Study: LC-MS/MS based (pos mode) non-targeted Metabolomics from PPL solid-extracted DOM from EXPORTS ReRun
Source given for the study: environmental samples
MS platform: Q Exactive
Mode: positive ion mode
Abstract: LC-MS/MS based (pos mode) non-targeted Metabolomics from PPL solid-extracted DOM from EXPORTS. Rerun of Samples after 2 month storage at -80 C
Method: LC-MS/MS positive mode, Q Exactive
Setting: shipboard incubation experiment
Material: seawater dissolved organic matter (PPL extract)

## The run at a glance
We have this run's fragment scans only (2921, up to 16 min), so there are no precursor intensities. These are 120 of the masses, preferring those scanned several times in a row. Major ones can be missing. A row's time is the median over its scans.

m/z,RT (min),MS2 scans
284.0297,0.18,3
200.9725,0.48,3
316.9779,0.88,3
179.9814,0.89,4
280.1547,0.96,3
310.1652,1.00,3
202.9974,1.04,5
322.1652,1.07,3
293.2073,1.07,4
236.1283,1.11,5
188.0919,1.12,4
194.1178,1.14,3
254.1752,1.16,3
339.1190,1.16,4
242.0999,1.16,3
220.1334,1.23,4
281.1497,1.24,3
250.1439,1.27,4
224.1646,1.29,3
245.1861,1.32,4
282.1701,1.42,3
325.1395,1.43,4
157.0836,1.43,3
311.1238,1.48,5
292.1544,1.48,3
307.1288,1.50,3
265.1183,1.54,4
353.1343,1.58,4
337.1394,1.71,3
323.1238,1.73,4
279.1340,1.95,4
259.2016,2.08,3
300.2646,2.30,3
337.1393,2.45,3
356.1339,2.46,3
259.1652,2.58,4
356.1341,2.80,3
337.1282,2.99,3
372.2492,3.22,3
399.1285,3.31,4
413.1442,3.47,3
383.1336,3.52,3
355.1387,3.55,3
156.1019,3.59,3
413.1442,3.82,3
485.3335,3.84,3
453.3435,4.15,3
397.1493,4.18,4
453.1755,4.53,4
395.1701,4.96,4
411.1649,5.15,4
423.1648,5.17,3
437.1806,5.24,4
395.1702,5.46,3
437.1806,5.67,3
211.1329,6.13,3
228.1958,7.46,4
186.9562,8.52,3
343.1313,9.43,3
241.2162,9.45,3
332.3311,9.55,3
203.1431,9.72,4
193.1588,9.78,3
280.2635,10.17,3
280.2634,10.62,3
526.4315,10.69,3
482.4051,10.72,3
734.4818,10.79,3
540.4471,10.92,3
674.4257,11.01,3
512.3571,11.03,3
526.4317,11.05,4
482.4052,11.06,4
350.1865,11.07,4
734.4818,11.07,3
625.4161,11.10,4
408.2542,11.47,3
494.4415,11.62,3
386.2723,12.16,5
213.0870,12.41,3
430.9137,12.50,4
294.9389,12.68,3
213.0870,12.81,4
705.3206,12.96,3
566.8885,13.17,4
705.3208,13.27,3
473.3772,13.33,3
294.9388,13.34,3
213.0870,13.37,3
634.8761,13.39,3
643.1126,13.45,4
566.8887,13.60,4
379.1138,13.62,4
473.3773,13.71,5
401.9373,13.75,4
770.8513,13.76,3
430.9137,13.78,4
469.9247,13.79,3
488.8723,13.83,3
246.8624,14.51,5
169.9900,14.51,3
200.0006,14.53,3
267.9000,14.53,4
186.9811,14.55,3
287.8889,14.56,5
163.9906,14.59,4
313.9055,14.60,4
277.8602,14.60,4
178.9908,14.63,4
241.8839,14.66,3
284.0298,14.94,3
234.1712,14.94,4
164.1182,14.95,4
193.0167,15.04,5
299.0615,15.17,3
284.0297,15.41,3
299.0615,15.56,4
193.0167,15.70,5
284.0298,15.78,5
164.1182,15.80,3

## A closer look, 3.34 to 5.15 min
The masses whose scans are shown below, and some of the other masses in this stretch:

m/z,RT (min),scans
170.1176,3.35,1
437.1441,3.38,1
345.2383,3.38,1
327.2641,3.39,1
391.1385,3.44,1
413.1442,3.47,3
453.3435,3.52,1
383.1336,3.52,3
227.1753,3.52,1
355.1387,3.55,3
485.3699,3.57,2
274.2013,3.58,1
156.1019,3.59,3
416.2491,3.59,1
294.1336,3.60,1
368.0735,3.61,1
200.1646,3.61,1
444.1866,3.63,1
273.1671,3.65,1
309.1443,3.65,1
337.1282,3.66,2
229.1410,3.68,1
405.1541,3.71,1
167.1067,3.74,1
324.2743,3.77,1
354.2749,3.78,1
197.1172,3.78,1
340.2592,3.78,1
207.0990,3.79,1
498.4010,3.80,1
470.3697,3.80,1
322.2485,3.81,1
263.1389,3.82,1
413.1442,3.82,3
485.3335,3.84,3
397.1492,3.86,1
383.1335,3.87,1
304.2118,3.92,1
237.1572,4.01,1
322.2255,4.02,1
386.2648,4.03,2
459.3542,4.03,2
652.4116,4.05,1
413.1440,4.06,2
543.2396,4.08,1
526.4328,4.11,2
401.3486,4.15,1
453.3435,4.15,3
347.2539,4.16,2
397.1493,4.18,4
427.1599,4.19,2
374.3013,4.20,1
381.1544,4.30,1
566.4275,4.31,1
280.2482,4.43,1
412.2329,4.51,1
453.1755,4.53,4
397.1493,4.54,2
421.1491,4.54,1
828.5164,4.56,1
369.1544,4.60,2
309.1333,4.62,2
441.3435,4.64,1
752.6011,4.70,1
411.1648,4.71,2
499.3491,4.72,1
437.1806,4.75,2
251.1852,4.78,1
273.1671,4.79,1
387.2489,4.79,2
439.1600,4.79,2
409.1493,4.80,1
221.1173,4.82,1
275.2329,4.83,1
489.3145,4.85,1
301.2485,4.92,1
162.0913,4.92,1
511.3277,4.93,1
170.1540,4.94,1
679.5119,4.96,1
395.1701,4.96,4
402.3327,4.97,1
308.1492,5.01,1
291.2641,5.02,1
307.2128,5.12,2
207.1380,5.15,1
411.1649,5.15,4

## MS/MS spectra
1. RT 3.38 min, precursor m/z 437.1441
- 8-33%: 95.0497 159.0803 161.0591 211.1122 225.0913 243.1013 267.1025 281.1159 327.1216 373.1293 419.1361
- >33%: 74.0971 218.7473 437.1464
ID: Tentative composition C21H25O10+. (p = 0.57).
Peak formulas, by exact mass: 95.0497: C6H7O+ | 159.0803: C11H11O+ | 211.1122: C15H15O+ | 225.0913: C15H13O2+ | 243.1013: C15H15O3+ | 267.1025: C17H15O3+ | 373.1293: C20H21O7+ (CH2O2 + H2O lost) | 437.1464: precursor

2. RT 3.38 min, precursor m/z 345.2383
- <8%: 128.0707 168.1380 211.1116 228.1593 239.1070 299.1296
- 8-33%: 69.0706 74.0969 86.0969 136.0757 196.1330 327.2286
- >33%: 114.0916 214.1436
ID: Ion C17H33N2O5+, likely [M+H]+ of C17H32N2O5; structure open. (p = 0.94).
Peak formulas, by exact mass: 69.0706: C5H9+ | 74.0969: C4H12N+ | 86.0969: C5H12N+ | 114.0916: C6H12NO+ | 128.0707: C6H10NO2+ | 136.0757: C8H10NO+ | 168.1380: C10H18NO+ | 196.1330: C11H18NO2+ | 214.1436: C11H20NO3+ | 228.1593: C12H22NO3+ | 327.2286: C17H31N2O4+ (H2O lost)

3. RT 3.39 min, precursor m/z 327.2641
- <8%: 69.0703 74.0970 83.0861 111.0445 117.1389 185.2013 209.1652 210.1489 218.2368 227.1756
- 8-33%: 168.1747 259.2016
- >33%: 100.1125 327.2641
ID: Ion C18H35N2O3+, likely [M+H]+ of C18H34N2O3; structure open. (p = 0.95).
Peak formulas, by exact mass: 69.0703: C5H9+ | 74.0970: C4H12N+ | 83.0861: C6H11+ | 100.1125: C6H14N+ | 111.0445: C6H7O2+ | 117.1389: C6H17N2+ | 168.1747: C11H22N+ | 185.2013: C11H25N2+ | 209.1652: C12H21N2O+ | 210.1489: C12H20NO2+ | 227.1756: C12H23N2O2+ | 259.2016: C13H27N2O3+ (C5H8 lost) | 327.2641: precursor

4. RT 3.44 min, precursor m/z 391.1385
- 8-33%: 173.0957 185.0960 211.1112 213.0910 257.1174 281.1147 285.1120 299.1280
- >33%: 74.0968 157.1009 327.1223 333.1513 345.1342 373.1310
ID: Ion C20H23O8+, likely [M+H]+ of C20H22O8; structure open. (p = 0.83).
Peak formulas, by exact mass: 157.1009: C12H13+ | 173.0957: C12H13O+ | 185.0960: C13H13O+ | 213.0910: C14H13O2+ | 257.1174: C16H17O3+ | 285.1120: C17H17O4+ | 299.1280: C18H19O4+ (C2H4O4 lost) | 345.1342: C19H21O6+ (CH2O2 lost)

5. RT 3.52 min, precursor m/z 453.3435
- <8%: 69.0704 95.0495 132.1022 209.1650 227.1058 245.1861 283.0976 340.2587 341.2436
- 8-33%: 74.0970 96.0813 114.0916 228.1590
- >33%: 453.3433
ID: Ion C24H45N4O4+, likely [M+H]+ of C24H44N4O4; structure open. A better scan would help confirm this. (p = 0.73).
Peak formulas, by exact mass: 69.0704: C5H9+ | 74.0970: C4H12N+ | 95.0495: C6H7O+ | 96.0813: C6H10N+ | 114.0916: C6H12NO+ | 132.1022: C6H14NO2+ | 209.1650: C12H21N2O+ | 245.1861: C12H25N2O3+ | 341.2436: C18H33N2O4+ | 453.3433: precursor
Structure candidates for C24H44N4O4 [M+H]+, most likely first: O=C1CCCCCNC(=O)CCCCCNC(=O)CCCCCNC(=O)CCCCCN1: 0.16 | something else: 0.84

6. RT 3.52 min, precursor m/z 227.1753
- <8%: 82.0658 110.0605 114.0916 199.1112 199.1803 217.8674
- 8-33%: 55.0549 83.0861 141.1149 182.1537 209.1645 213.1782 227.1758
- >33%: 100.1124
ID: Ion C12H23N2O2+, likely [M+H]+ of C12H22N2O2; structure open. (p = 0.74).
Peak formulas, by exact mass: 55.0549: C4H7+ | 82.0658: C5H8N+ | 83.0861: C6H11+ | 100.1124: C6H14N+ | 110.0605: C6H8NO+ | 114.0916: C6H12NO+ | 182.1537: C11H20NO+ (CH3NO lost) | 199.1803: C11H23N2O+ (CO lost) | 209.1645: C12H21N2O+ (H2O lost) | 227.1758: precursor
Structure candidates for C12H22N2O2 [M+H]+, most likely first: 1,8-diazacyclotetradecane-2,7-dione, O=C1CCCCC(=O)NCCCCCCN1: 0.23 | something else: 0.77

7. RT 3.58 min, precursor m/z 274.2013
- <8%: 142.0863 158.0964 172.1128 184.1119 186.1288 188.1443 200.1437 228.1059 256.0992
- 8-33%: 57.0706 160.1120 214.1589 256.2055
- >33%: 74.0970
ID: Ion formula C14H28NO4+; adduct and structure open. A better scan would help confirm this. (p = 0.98).
Peak formulas, by exact mass: 57.0706: C4H9+ | 74.0970: C4H12N+ | 142.0863: C7H12NO2+ | 158.0964: C11H12N+ | 160.1120: C11H14N+ | 172.1128: C12H14N+ | 186.1288: C13H16N+ | 188.1443: C13H18N+

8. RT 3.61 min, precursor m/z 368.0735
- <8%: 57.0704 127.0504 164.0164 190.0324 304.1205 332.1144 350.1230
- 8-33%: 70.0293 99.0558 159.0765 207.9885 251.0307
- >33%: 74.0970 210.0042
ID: Tentative formulas, best first: C15H18N3O4S2+, score 0.77. Top candidate: [M+H]+ of C15H17N3O4S2. If C15H18N3O4S2+: fragments: 251.0307 C11H11N2OS2+, 210.0042 C9H8NOS2+, 207.9885 C9H6NOS2+, 190.0324 C10H8NOS+, 164.0164 C8H6NOS+, 159.0765 C6H11N2O3+, 127.0504 C5H7N2O2+, 99.0558 C4H7N2O+, 74.0970 C4H12N+, 70.0293 C3H4NO+, 57.0704 C4H9+.

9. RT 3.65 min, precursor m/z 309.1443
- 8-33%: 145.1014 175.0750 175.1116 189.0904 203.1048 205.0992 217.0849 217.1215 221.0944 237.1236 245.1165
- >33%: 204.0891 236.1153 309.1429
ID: Fragments with one fitting formula: 145.1014 C11H13+.

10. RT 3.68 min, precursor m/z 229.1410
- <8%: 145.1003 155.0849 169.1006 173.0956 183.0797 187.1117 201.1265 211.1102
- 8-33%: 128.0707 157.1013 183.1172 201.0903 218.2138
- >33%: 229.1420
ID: Unknown.

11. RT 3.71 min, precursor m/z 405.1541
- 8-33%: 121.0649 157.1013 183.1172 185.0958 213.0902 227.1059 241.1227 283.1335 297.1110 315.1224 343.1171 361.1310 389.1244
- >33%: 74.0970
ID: Tentative composition C21H25O8+. Another ion of the same compound would help confirm this.

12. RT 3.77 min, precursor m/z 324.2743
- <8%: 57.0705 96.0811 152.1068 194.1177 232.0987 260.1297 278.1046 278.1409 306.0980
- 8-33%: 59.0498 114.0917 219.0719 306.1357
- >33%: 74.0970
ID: Tentative composition C16H38NO5+. (p = 0.65).
Peak formulas, by exact mass: 57.0705: C4H9+ | 59.0498: C3H7O+ | 152.1068: C9H14NO+

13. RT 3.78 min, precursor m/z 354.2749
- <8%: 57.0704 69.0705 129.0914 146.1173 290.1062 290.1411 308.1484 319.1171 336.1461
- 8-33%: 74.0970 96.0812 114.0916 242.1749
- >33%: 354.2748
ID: Tentative composition C19H36N3O3+. (p = 0.62).
Peak formulas, by exact mass: 57.0704: C4H9+ | 69.0705: C5H9+ | 74.0970: C4H12N+ | 96.0812: C6H10N+ | 114.0916: C6H12NO+ | 129.0914: C7H13O2+ | 146.1173: C7H16NO2+ | 242.1749: C13H24NO3+ | 354.2748: precursor

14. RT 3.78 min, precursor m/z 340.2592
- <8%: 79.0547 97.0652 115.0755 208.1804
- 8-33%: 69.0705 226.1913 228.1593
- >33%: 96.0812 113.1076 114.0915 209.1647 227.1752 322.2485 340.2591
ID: [M+H]+ of C18H33N3O3, probably O=C1CCCCCNC(=O)CCCCCNC(=O)CCCCCN1. (p = 0.75).
Peak formulas, by exact mass: 69.0705: C5H9+ | 79.0547: C6H7+ | 96.0812: C6H10N+ | 97.0652: C6H9O+ | 113.1076: C6H13N2+ | 114.0915: C6H12NO+ | 115.0755: C6H11O2+ | 209.1647: C12H21N2O+ | 226.1913: C12H24N3O+ | 227.1752: C12H23N2O2+ | 228.1593: C12H22NO3+ | 340.2591: precursor
Structure candidates for C18H33N3O3 [M+H]+, most likely first: O=C1CCCCCNC(=O)CCCCCNC(=O)CCCCCN1: 0.75 | something else: 0.25

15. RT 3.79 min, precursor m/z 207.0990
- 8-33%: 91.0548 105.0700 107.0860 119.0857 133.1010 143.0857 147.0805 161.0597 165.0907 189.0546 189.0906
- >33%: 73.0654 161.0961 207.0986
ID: Ion C10H16NaO3+, likely [M+Na]+ of C10H16O3; structure open. (p = 0.78).
Peak formulas, by exact mass: 73.0654: C4H9O+ | 91.0548: C7H7+ | 105.0700: C8H9+ | 107.0860: C8H11+ | 119.0857: C9H11+ | 133.1010: C10H13+ | 147.0805: C10H11O+ | 165.0907: C10H13O2+ | 207.0986: precursor

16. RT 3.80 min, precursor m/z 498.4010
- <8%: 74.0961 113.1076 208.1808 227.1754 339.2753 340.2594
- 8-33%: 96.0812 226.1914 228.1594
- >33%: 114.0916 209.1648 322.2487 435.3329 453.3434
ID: Mass differences fit C2H7N to 453.3434. Fragments with one fitting formula: 114.0916 C6H12NO+, 113.1076 C6H13N2+, 96.0812 C6H10N+.

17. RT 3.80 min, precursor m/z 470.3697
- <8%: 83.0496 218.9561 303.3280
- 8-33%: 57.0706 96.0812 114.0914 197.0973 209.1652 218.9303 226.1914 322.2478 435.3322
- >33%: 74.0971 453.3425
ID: Ion C24H48N5O4+, likely [M+H]+ of C24H47N5O4; structure open. A better scan would help confirm this. (p = 0.77).
Peak formulas, by exact mass: 57.0706: C4H9+ | 74.0971: C4H12N+ | 83.0496: C5H7O+ | 96.0812: C6H10N+ | 114.0914: C6H12NO+ | 197.0973: C14H13O+ | 209.1652: C12H21N2O+ | 226.1914: C12H24N3O+
Structure candidates for C24H47N5O4 [M+H]+, most likely first: NCCCCCC(=O)NCCCCCC(=O)NCCCCCC(=O)NCCCCCC(N)=O (in silico): 0.11 | something else: 0.89

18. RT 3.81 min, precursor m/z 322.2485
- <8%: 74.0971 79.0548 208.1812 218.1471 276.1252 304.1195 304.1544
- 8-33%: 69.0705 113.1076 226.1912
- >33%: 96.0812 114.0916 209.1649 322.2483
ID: Elutes with scan 14, and the two masses fit one molecule, C18H33N3O3, as [M+H]+ there and [M+H-H2O]+ here. So this ion is probably C18H32N3O2+.
Peak formulas, by exact mass: 69.0705: C5H9+ | 74.0971: C4H12N+ | 96.0812: C6H10N+ | 113.1076: C6H13N2+ | 114.0916: C6H12NO+ | 209.1649: C12H21N2O+ | 226.1912: C12H24N3O+ (C6H8O lost) | 322.2483: precursor

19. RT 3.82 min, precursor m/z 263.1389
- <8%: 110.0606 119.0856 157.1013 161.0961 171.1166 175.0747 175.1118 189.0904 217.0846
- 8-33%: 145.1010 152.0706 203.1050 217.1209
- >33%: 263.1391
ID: Tentative composition C14H19N2O3+. (p = 0.88).
Peak formulas, by exact mass: 110.0606: C6H8NO+ | 119.0856: C9H11+ | 145.1010: C11H13+ | 152.0706: C8H10NO2+ | 157.1013: C12H13+ | 161.0961: C11H13O+ | 171.1166: C13H15+ (CH4N2O3 lost) | 175.1118: C12H15O+ (C2H4N2O2 lost) | 263.1391: precursor

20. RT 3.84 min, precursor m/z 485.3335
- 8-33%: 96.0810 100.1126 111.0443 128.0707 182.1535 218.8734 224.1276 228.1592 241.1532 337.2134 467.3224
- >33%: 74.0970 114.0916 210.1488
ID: Ion C24H45N4O6+, likely [M+H]+ of C24H44N4O6; structure open. A better scan would help confirm this. (p = 0.91).
Peak formulas, by exact mass: 74.0970: C4H12N+ | 96.0810: C6H10N+ | 100.1126: C6H14N+ | 111.0443: C6H7O2+ | 114.0916: C6H12NO+ | 128.0707: C6H10NO2+ | 210.1488: C12H20NO2+ | 228.1592: C12H22NO3+ | 337.2134: C18H29N2O4+

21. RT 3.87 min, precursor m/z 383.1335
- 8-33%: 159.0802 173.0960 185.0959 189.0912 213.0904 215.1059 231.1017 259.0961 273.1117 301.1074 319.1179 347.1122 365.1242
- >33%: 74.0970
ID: Ion C18H23O9+, likely [M+H]+ of C18H22O9; structure open. (p = 0.94).
Peak formulas, by exact mass: 159.0802: C11H11O+ | 173.0960: C12H13O+ | 185.0959: C13H13O+ | 189.0912: C12H13O2+ | 231.1017: C14H15O3+ | 301.1074: C17H17O5+ | 319.1179: C17H19O6+ (CH2O2 + H2O lost) | 365.1242: C18H21O8+ (H2O lost)

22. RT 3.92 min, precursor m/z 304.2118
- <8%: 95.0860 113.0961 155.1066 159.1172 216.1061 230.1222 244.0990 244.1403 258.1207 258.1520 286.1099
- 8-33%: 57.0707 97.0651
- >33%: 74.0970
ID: Tentative formulas, best first: C15H30NO5+, score 0.73. If C15H30NO5+: assigned ions: 155.1066 C9H15O2+, 113.0961 C7H13O+, 97.0651 C6H9O+, 95.0860 C7H11+, 74.0970 C4H12N+, 57.0707 C4H9+.

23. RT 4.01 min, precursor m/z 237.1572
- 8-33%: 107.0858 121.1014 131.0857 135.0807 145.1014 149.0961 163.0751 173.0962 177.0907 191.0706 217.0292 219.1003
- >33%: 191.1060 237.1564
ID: No confident match or formula.

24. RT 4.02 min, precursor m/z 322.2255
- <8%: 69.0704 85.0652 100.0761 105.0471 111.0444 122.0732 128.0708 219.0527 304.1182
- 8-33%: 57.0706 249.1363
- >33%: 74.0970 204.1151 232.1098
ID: Fragments with one fitting formula: 74.0970 C4H12N+. Tentative formulas, best first: C14H33N3O3P+, score 0.28.

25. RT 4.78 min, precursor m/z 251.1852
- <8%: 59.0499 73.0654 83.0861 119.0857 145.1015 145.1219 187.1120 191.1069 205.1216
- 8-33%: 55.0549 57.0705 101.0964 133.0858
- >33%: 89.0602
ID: [M+H]+ of C12H26O5; best candidate, uncertain: Tetraethyleneglycol monobutyl ether, CCCCOCCOCCOCCOCCO. (p = 0.66). Class: Organooxygen compounds.
Peak formulas, by exact mass: 55.0549: C4H7+ | 57.0705: C4H9+ | 59.0499: C3H7O+ | 73.0654: C4H9O+ | 83.0861: C6H11+ | 89.0602: C4H9O2+ | 101.0964: C6H13O+ | 133.0858: C6H13O3+ | 145.1219: C8H17O2+
Structure candidates for C12H26O5 [M+H]+, most likely first: Tetraethyleneglycol monobutyl ether, CCCCOCCOCCOCCOCCO: 0.66 | something else: 0.34

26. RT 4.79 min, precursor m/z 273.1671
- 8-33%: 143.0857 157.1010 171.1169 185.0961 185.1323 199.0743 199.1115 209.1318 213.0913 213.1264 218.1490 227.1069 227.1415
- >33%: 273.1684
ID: Comes out with scan 25, and together they fit one molecule, C12H26O5, as [M+H]+ there and [M+Na]+ here. That would make the ion C12H26NaO5+.

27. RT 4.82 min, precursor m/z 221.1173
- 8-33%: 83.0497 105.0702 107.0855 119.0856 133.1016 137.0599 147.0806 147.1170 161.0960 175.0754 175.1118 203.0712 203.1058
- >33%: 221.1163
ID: Mass differences fit CH2O2 to 175.1118, C2H6O to 175.0754, C2H4O2 to 161.0960, C2H2O3 to 147.1170. Fragments with one fitting formula: 147.1170 C11H15+, 147.0806 C10H11O+, 133.1016 C10H13+, 119.0856 C9H11+, 107.0855 C8H11+, 105.0702 C8H9+, 83.0497 C5H7O+.

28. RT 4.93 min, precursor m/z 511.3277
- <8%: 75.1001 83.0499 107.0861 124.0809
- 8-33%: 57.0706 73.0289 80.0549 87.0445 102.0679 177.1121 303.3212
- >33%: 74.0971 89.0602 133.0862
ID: Fragments with one fitting formula: 133.0862 C6H13O3+, 107.0861 C8H11+, 89.0602 C4H9O2+, 87.0445 C4H7O2+, 74.0971 C4H12N+, 73.0289 C3H5O2+. Possible markers: 133.0862 (polyethylene glycol unit), 89.0602 (polyethylene glycol unit).

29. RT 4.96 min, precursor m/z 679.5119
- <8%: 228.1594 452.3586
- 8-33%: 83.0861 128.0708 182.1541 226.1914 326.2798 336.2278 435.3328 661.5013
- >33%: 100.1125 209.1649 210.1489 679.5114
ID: [M+H]+ of C36H66N6O6; a weak lead is O=C1CCCCC(=O)NCCCCCCNC(=O)CCCCC(=O)NCCCCCCNC(=O)CCCCC(=O)NCCCCCCN1 or something close to it. (p = 0.51). Class: Lactams.
Peak formulas, by exact mass: 83.0861: C6H11+ | 100.1125: C6H14N+ | 128.0708: C6H10NO2+ | 182.1541: C11H20NO+ | 209.1649: C12H21N2O+ | 210.1489: C12H20NO2+ | 226.1914: C12H24N3O+ | 228.1594: C12H22NO3+ | 336.2278: C16H28N6O2+• | 661.5013: C36H65N6O5+ (H2O lost) | 679.5114: precursor
Structure candidates for C36H66N6O6 [M+H]+, most likely first: O=C1CCCCC(=O)NCCCCCCNC(=O)CCCCC(=O)NCCCCCCNC(=O)CCCCC(=O)NCCCCCCN1: 0.35 | something else: 0.65

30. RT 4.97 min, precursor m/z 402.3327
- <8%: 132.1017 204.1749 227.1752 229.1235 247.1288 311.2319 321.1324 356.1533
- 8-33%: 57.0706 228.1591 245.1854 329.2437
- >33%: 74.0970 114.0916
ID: Tentative composition C21H44N3O4+. (p = 0.60).
Peak formulas, by exact mass: 57.0706: C4H9+ | 74.0970: C4H12N+ | 114.0916: C6H12NO+ | 132.1017: C6H14NO2+ | 228.1591: C12H22NO3+ | 329.2437: C17H33N2O4+ (C4H11N lost)

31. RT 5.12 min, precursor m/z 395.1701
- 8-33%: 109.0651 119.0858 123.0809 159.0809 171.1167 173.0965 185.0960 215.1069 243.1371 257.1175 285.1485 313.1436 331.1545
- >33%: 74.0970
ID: Ion C20H27O8+, likely [M+H]+ of C20H26O8; structure open. (p = 0.86).
Peak formulas, by exact mass: 109.0651: C7H9O+ | 119.0858: C9H11+ | 123.0809: C8H11O+ | 159.0809: C11H11O+ | 171.1167: C13H15+ | 173.0965: C12H13O+ | 185.0960: C13H13O+ | 215.1069: C14H15O2+ | 257.1175: C16H17O3+ | 285.1485: C18H21O3+ | 313.1436: C19H21O4+ | 331.1545: C19H23O5+ (CH2O2 + H2O lost)

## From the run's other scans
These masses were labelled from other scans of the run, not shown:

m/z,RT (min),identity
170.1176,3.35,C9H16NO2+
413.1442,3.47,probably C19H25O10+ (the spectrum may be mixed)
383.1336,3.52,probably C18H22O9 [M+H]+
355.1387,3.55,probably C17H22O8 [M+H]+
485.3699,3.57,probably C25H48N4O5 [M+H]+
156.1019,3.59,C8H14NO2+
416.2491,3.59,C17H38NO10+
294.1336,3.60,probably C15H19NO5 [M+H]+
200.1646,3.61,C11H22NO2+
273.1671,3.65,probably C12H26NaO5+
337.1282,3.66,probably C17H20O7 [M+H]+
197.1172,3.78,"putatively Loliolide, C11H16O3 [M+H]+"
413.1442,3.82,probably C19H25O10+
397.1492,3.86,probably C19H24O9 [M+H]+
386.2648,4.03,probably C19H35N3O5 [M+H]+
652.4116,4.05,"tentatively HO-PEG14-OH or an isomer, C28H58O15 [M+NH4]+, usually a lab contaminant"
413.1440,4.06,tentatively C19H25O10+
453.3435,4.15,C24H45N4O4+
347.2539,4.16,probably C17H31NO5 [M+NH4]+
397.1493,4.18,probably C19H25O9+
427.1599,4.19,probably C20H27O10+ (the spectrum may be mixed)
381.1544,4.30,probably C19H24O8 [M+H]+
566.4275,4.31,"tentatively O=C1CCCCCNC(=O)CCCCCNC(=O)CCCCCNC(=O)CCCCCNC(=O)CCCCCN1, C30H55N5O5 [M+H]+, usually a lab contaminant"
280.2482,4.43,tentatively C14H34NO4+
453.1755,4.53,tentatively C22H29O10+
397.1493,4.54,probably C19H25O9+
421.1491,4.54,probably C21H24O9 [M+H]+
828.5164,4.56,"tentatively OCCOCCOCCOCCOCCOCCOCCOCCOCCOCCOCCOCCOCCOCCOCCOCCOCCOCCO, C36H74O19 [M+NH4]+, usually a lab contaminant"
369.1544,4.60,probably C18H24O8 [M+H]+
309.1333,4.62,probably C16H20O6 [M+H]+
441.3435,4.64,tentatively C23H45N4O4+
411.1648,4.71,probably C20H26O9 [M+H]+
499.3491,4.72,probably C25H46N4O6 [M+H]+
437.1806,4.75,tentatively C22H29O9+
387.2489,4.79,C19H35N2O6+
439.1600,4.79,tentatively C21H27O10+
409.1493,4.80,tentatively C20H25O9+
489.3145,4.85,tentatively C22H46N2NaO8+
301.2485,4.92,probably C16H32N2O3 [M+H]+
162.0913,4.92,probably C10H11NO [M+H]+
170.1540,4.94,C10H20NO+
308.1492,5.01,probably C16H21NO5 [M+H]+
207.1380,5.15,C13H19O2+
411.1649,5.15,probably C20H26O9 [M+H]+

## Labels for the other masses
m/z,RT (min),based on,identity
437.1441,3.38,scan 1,tentatively C21H25O10+
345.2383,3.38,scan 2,probably C17H32N2O5 [M+H]+
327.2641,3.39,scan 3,probably C18H34N2O3 [M+H]+
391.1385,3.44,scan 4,probably C20H22O8 [M+H]+
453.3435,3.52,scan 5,probably C24H44N4O4 [M+H]+
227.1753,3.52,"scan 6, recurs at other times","probably C12H22N2O2 [M+H]+ (perhaps background, or a peak's tail)"
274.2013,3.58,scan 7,probably C14H28NO4+
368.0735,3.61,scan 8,not assigned
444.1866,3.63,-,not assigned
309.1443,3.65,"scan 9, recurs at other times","not assigned (perhaps background, or a peak's tail)"
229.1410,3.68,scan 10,not assigned
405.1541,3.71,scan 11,tentatively C21H25O8+
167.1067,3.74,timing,probably [M+H-H2O]+ of the molecule that gives 207.0990 (C10H16O3)
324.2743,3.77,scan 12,tentatively C16H38NO5+
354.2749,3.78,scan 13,tentatively C19H36N3O3+
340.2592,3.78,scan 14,"likely O=C1CCCCCNC(=O)CCCCCNC(=O)CCCCCN1, C18H33N3O3 [M+H]+, usually a lab contaminant"
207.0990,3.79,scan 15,probably C10H16O3 [M+Na]+
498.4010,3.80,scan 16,not assigned
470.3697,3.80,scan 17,probably C24H47N5O4 [M+H]+
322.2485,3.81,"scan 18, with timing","probably [M+H-H2O]+ of the molecule that gives 340.2592 (likely O=C1CCCCCNC(=O)CCCCCNC(=O)CCCCCN1), usually a lab contaminant"
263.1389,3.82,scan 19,tentatively C14H19N2O3+
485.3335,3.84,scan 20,probably C24H44N4O6 [M+H]+
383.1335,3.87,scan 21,probably C18H22O9 [M+H]+
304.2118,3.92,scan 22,not assigned
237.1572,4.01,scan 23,not assigned
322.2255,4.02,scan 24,not assigned
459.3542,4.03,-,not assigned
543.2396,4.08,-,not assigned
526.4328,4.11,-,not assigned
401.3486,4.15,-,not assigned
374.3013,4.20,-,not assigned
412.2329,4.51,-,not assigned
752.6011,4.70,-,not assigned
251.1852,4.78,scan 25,"tentatively Tetraethyleneglycol monobutyl ether, C12H26O5 [M+H]+, usually a lab contaminant"
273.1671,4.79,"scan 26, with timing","probably [M+Na]+ of the molecule that gives 251.1852 (tentatively Tetraethyleneglycol monobutyl ether), usually a lab contaminant"
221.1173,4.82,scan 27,not assigned
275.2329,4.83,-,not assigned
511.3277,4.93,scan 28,not assigned
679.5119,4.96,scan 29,"tentatively O=C1CCCCC(=O)NCCCCCCNC(=O)CCCCC(=O)NCCCCCCNC(=O)CCCCC(=O)NCCCCCCN1 or an isomer, C36H66N6O6 [M+H]+, usually a lab contaminant"
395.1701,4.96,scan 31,probably C20H26O8 [M+H]+
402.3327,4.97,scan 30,tentatively C21H44N3O4+
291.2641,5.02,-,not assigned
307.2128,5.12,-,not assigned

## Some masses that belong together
- At 3.78 min, 2 masses probably come from one molecule, likely O=C1CCCCCNC(=O)CCCCCNC(=O)CCCCCN1 (C18H33N3O3), usually a lab contaminant: 340.2592 [M+H]+ and 322.2485 [M+H-H2O]+.
- At 3.79 min, 2 masses probably come from one molecule, C10H16O3: 207.0990 [M+Na]+ and 167.1067 [M+H-H2O]+.
- At 4.78 min, 2 masses probably come from one molecule, tentatively Tetraethyleneglycol monobutyl ether (C12H26O5), usually a lab contaminant: 251.1852 [M+H]+ and 273.1671 [M+Na]+.